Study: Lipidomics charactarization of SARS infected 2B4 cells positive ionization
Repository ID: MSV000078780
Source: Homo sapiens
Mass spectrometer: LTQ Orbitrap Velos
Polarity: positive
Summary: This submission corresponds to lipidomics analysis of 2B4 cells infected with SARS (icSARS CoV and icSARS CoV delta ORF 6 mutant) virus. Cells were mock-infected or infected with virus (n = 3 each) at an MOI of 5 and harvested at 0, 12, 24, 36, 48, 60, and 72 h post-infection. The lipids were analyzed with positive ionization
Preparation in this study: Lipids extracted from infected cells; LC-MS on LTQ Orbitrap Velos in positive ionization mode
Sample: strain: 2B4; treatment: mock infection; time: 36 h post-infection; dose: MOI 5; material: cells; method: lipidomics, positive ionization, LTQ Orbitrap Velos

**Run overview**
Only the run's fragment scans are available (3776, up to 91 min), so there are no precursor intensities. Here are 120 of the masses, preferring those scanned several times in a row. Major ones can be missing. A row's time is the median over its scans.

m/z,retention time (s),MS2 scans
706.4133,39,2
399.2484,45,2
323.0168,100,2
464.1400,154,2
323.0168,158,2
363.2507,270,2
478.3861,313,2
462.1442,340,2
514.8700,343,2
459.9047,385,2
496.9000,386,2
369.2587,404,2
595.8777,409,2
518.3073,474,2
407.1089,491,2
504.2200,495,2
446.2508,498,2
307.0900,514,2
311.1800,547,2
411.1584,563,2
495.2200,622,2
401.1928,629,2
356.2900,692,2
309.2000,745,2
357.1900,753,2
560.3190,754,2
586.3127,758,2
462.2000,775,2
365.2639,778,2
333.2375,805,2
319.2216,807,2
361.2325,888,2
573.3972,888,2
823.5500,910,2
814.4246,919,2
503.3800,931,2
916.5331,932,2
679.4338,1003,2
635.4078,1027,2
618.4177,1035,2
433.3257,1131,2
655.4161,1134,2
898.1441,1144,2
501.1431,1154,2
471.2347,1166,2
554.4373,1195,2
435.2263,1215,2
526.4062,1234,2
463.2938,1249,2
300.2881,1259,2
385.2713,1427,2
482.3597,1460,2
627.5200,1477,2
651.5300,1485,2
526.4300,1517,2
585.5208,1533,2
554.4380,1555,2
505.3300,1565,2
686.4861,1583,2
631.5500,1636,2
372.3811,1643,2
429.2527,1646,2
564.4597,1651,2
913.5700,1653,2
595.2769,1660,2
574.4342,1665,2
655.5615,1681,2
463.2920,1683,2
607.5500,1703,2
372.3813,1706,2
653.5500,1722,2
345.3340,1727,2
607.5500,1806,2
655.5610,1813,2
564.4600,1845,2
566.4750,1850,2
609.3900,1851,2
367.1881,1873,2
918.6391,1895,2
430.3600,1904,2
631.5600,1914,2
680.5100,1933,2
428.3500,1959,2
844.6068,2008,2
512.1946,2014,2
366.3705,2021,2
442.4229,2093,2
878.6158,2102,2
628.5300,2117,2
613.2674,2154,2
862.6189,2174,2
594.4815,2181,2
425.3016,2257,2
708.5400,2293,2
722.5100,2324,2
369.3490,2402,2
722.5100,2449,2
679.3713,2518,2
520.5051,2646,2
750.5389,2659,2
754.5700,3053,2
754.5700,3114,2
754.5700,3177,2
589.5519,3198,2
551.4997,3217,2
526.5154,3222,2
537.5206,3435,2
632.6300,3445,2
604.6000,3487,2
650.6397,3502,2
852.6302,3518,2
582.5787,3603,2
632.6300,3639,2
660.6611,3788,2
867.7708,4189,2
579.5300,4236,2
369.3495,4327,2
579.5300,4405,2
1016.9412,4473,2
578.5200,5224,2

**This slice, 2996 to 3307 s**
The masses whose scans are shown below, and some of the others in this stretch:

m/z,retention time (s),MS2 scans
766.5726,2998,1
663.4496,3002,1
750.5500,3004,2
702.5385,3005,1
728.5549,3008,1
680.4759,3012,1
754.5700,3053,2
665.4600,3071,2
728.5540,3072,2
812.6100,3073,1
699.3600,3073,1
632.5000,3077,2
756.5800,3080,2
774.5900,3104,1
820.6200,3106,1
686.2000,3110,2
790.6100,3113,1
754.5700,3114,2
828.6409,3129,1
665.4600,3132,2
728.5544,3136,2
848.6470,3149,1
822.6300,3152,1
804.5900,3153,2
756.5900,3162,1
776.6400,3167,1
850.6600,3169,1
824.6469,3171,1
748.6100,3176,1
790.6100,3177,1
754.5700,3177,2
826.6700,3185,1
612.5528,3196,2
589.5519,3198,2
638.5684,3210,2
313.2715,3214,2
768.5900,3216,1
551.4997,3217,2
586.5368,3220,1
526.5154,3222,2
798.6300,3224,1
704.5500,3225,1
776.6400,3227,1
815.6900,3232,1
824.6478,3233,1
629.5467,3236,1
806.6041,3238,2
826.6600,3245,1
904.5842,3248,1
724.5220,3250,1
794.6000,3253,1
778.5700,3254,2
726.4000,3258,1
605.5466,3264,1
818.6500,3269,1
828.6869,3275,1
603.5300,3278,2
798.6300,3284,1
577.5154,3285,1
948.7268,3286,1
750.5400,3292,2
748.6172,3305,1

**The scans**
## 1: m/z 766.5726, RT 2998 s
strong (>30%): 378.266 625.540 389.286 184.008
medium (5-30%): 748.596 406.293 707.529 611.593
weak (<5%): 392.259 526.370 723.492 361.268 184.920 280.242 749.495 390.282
Ion formula probably C44H81NO7P+. This scan alone may not settle the call. Estimated probability 0.67.
Fragment ions: m/z 406.293 C24H40NO4+; m/z 625.540 C41H71NO3+•

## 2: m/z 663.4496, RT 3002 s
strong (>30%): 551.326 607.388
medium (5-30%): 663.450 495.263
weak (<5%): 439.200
[M+H]+ of C42H63O4P; best candidate, uncertain: Tris(2,4-di-tert-butylphenyl)phosphate, CC(C)(C)c1ccc(OP(=O)(Oc2ccc(C(C)(C)C)cc2C(C)(C)C)Oc2ccc(C(C)(C)C)cc2C(C)(C)C)c(C(C)(C)C)c1. Estimated probability 0.50. Class: Organic phosphoric acids and derivatives.
Ranked candidates for C42H63O4P [M+H]+: Tris(2,4-di-tert-butylphenyl)phosphate, CC(C)(C)c1ccc(OP(=O)(Oc2ccc(C(C)(C)C)cc2C(C)(C)C)Oc2ccc(C(C)(C)C)cc2C(C)(C)C)c(C(C)(C)C)c1, p=0.50; other, p=0.50
Fragment ions: m/z 495.263 C30H40O4P+; m/z 551.326 C34H48O4P+; m/z 607.388 C38H56O4P+ loss of C4H8; m/z 663.450 C42H64O4P+ (precursor)

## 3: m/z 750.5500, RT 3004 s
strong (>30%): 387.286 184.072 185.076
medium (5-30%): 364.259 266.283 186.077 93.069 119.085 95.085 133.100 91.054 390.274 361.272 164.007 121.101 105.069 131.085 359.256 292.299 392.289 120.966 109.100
By mass alone: 133.100 C10H13+, 131.085 C10H11+, 121.101 C9H13+, 119.085 C9H11+, 109.100 C8H13+, 105.069 C8H9+, 95.085 C7H11+, 93.069 C7H9+, 91.054 C7H7+. Often a marker: 91.054 (benzyl or tropylium); isomers are possible. No formula scored well. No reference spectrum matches.

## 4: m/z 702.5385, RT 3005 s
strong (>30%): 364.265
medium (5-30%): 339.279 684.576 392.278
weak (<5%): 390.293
Ion formula probably C39H77NO7P+. This scan alone may not settle the call.

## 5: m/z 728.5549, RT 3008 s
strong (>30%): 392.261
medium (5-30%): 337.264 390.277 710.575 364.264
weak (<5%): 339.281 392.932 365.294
C41H79NO7P+; most likely C41H78NO7P as [M+H]+. No structure assigned. Estimated probability 0.85. Class: Glycerophospholipids. This scan alone may not settle the call.
Fragment ions: m/z 390.277 C27H36NO+

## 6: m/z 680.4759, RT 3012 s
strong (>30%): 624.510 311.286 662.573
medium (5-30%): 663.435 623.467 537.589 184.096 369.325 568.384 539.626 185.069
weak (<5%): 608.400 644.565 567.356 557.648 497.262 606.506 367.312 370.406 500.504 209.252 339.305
Ion formula probably C42H67NO4P+. Another ion of the same compound would help confirm this. Some main peaks are unassigned, so the spectrum may be mixed.

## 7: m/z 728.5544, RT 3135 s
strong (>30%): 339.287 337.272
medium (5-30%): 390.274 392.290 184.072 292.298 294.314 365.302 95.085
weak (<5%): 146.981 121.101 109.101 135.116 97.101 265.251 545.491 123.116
C41H79NO7P+; most likely C41H78NO7P as [M+H]+. No structure assigned. Estimated probability 0.99.
Fragment ions: m/z 95.085 C7H11+; m/z 109.101 C8H13+; m/z 121.101 C9H13+; m/z 184.072 C5H15NO4P+; m/z 292.298 C20H38N+; m/z 294.314 C20H40N+; m/z 337.272 C21H37O3+; m/z 339.287 C21H39O3+; m/z 365.302 C23H41O3+; m/z 390.274 C20H41NO4P+; m/z 392.290 C20H43NO4P+

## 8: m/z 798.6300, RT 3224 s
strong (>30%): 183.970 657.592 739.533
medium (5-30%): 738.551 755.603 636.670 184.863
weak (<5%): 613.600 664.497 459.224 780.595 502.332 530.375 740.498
Ion formula probably C46H89NO7P+. This scan alone may not settle the call. Some main peaks are unassigned, so the spectrum may be mixed.

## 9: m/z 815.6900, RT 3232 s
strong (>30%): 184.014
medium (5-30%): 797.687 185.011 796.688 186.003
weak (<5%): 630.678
Ion formula probably C51H92NO6+. The selected precursor is its M+1 isotope peak. Estimated probability 0.66.

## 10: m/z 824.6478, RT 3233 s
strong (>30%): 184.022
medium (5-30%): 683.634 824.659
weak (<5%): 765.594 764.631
Ion formula probably C48H91NO7P+. This scan alone may not settle the call. Some main peaks are unassigned, so the spectrum may be mixed.

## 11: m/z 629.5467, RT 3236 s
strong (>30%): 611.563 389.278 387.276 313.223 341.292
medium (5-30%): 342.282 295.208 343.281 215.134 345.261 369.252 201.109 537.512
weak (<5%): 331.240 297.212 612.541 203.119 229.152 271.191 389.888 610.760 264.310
Composition C41H73O4+; not identified further. This scan alone may not settle the call. Some main peaks are unassigned, so the spectrum may be mixed.

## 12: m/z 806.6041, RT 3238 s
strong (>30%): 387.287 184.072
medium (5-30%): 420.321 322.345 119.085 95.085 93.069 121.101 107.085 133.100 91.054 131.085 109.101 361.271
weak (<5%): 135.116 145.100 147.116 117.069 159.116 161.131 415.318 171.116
Composition C47H85NO7P+; not identified further. Estimated probability 0.99.
Fragment ions: m/z 91.054 C7H7+; m/z 93.069 C7H9+; m/z 95.085 C7H11+; m/z 107.085 C8H11+; m/z 109.101 C8H13+; m/z 117.069 C9H9+; m/z 119.085 C9H11+; m/z 121.101 C9H13+; m/z 131.085 C10H11+; m/z 133.100 C10H13+; m/z 135.116 C10H15+; m/z 145.100 C11H13+; m/z 147.116 C11H15+; m/z 184.072 C5H15NO4P+; m/z 322.345 C22H44N+; m/z 361.271 C23H37O3+; m/z 387.287 C25H39O3+; m/z 420.321 C22H47NO4P+

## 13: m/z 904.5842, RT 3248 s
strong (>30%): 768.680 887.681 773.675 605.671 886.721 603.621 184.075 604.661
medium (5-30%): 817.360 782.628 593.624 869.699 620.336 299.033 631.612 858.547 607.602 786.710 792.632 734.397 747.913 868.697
Ion formula probably C47H87NO13P+. Some main peaks are unassigned, so the spectrum may be mixed.

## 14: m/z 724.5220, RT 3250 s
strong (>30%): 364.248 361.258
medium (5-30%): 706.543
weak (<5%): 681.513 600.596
Ion formula probably C41H75NO7P+. This scan alone may not settle the call. Estimated probability 0.79.
Fragment ions: m/z 364.248 C21H34NO4+

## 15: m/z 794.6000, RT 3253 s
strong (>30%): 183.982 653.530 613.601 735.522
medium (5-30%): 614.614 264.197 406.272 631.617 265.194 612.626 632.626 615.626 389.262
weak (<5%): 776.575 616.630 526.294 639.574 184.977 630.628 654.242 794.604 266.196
Composition C46H85NO7P+; not identified further. This scan alone may not settle the call.

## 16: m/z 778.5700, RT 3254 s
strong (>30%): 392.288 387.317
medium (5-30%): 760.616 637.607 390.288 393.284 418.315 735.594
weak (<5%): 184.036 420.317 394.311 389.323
Ion formula probably C45H81NO7P+. Some main peaks are unassigned, so the spectrum may be mixed.

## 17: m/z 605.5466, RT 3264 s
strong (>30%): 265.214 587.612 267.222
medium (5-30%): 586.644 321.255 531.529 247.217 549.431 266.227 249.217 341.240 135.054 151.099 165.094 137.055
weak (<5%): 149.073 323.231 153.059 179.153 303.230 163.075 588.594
Ion formula probably C39H73O4+. This scan alone may not settle the call.

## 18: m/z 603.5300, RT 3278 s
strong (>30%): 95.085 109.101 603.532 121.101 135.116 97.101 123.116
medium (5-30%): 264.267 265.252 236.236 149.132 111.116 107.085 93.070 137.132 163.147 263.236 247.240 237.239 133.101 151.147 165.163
C39H71O4+; most likely C39H72O5 as [M+H-H2O]+. No structure assigned. Estimated probability 0.87.
Fragment ions: m/z 93.070 C7H9+; m/z 95.085 C7H11+; m/z 97.101 C7H13+; m/z 107.085 C8H11+; m/z 109.101 C8H13+; m/z 111.116 C8H15+; m/z 121.101 C9H13+; m/z 123.116 C9H15+; m/z 133.101 C10H13+; m/z 135.116 C10H15+; m/z 137.132 C10H17+; m/z 149.132 C11H17+; m/z 151.147 C11H19+; m/z 163.147 C12H19+; m/z 165.163 C12H21+; m/z 247.240 C18H31+; m/z 263.236 C18H31O+; m/z 603.532 C39H71O4+ (precursor)

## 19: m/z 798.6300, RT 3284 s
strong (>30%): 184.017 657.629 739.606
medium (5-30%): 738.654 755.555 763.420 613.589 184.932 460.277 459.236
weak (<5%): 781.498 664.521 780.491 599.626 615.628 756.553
Ion formula probably C44H90NNaO7P+. Another ion of the same compound would help confirm this.

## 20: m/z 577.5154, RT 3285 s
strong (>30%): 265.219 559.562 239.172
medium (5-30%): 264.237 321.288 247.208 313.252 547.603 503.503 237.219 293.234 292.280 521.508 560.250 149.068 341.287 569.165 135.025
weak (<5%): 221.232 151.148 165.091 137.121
Ion formula probably C37H69O4+.

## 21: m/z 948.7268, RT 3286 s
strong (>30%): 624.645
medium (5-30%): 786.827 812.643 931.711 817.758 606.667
Ion formula probably C52H102NO13+. This scan alone may not settle the call.

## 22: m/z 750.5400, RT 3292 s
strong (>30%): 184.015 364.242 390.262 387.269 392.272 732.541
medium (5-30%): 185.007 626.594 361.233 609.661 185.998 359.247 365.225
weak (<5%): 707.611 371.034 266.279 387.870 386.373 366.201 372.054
Ion formula probably C43H77NO7P+. This scan alone may not settle the call.

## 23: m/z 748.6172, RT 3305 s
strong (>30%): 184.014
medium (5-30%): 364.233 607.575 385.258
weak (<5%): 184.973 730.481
Ion formula probably C42H87NO7P+. This scan alone may not settle the call.

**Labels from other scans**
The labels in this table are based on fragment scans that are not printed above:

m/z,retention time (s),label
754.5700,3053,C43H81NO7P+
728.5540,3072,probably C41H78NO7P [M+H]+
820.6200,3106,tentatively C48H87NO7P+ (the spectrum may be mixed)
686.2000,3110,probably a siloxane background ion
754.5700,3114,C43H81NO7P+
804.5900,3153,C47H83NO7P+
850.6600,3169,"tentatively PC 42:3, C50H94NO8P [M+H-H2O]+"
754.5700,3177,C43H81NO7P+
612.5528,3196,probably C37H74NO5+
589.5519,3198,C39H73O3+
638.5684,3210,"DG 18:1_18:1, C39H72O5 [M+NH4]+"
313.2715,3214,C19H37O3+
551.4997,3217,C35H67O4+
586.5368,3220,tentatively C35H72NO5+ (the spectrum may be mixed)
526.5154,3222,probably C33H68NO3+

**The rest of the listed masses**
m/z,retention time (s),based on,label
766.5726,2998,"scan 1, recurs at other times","tentatively C44H81NO7P+ (perhaps background, or a peak's tail)"
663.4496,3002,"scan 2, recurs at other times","tentatively Tris(2,4-di-tert-butylphenyl)phosphate, C42H63O4P [M+H]+, usually a lab contaminant (perhaps background, or a peak's tail)"
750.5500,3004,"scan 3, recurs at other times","unknown (perhaps background, or a peak's tail)"
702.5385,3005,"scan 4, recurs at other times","tentatively C39H77NO7P+ (perhaps background, or a peak's tail)"
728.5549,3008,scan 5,probably C41H78NO7P [M+H]+
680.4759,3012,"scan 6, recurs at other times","tentatively C42H67NO4P+ (the spectrum may be mixed) (perhaps background, or a peak's tail)"
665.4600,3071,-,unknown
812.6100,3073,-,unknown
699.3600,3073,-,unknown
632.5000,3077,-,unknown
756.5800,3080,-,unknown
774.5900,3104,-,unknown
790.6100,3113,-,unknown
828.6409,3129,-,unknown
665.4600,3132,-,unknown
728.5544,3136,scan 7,probably C41H78NO7P [M+H]+
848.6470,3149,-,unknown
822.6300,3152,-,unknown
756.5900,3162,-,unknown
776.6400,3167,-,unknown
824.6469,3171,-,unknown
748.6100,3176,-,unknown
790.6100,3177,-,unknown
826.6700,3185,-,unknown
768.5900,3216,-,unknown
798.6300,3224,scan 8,tentatively C46H89NO7P+ (the spectrum may be mixed)
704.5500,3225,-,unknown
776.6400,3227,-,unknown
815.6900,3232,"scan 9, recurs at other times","perhaps an isotope peak of C51H92NO6+ (perhaps background, or a peak's tail)"
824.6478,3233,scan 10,tentatively C48H91NO7P+ (the spectrum may be mixed)
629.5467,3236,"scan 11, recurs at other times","probably C41H73O4+ (the spectrum may be mixed) (perhaps background, or a peak's tail)"
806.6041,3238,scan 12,C47H85NO7P+
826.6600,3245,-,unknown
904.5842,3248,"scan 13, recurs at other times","tentatively C47H87NO13P+ (the spectrum may be mixed) (perhaps background, or a peak's tail)"
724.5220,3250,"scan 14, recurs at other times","tentatively C41H75NO7P+ (perhaps background, or a peak's tail)"
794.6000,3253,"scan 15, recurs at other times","probably C46H85NO7P+ (perhaps background, or a peak's tail)"
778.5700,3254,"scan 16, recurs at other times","tentatively C45H81NO7P+ (the spectrum may be mixed) (perhaps background, or a peak's tail)"
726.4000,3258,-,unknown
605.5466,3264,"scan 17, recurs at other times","tentatively C39H73O4+ (perhaps background, or a peak's tail)"
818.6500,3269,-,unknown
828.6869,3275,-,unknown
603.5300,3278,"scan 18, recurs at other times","probably C39H72O5 [M+H-H2O]+ (perhaps background, or a peak's tail)"
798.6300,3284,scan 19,tentatively C44H90NNaO7P+
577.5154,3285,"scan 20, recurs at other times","tentatively C37H69O4+ (perhaps background, or a peak's tail)"
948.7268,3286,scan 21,tentatively C52H102NO13+
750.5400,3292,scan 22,tentatively C43H77NO7P+
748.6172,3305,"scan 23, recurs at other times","tentatively C42H87NO7P+ (perhaps background, or a peak's tail)"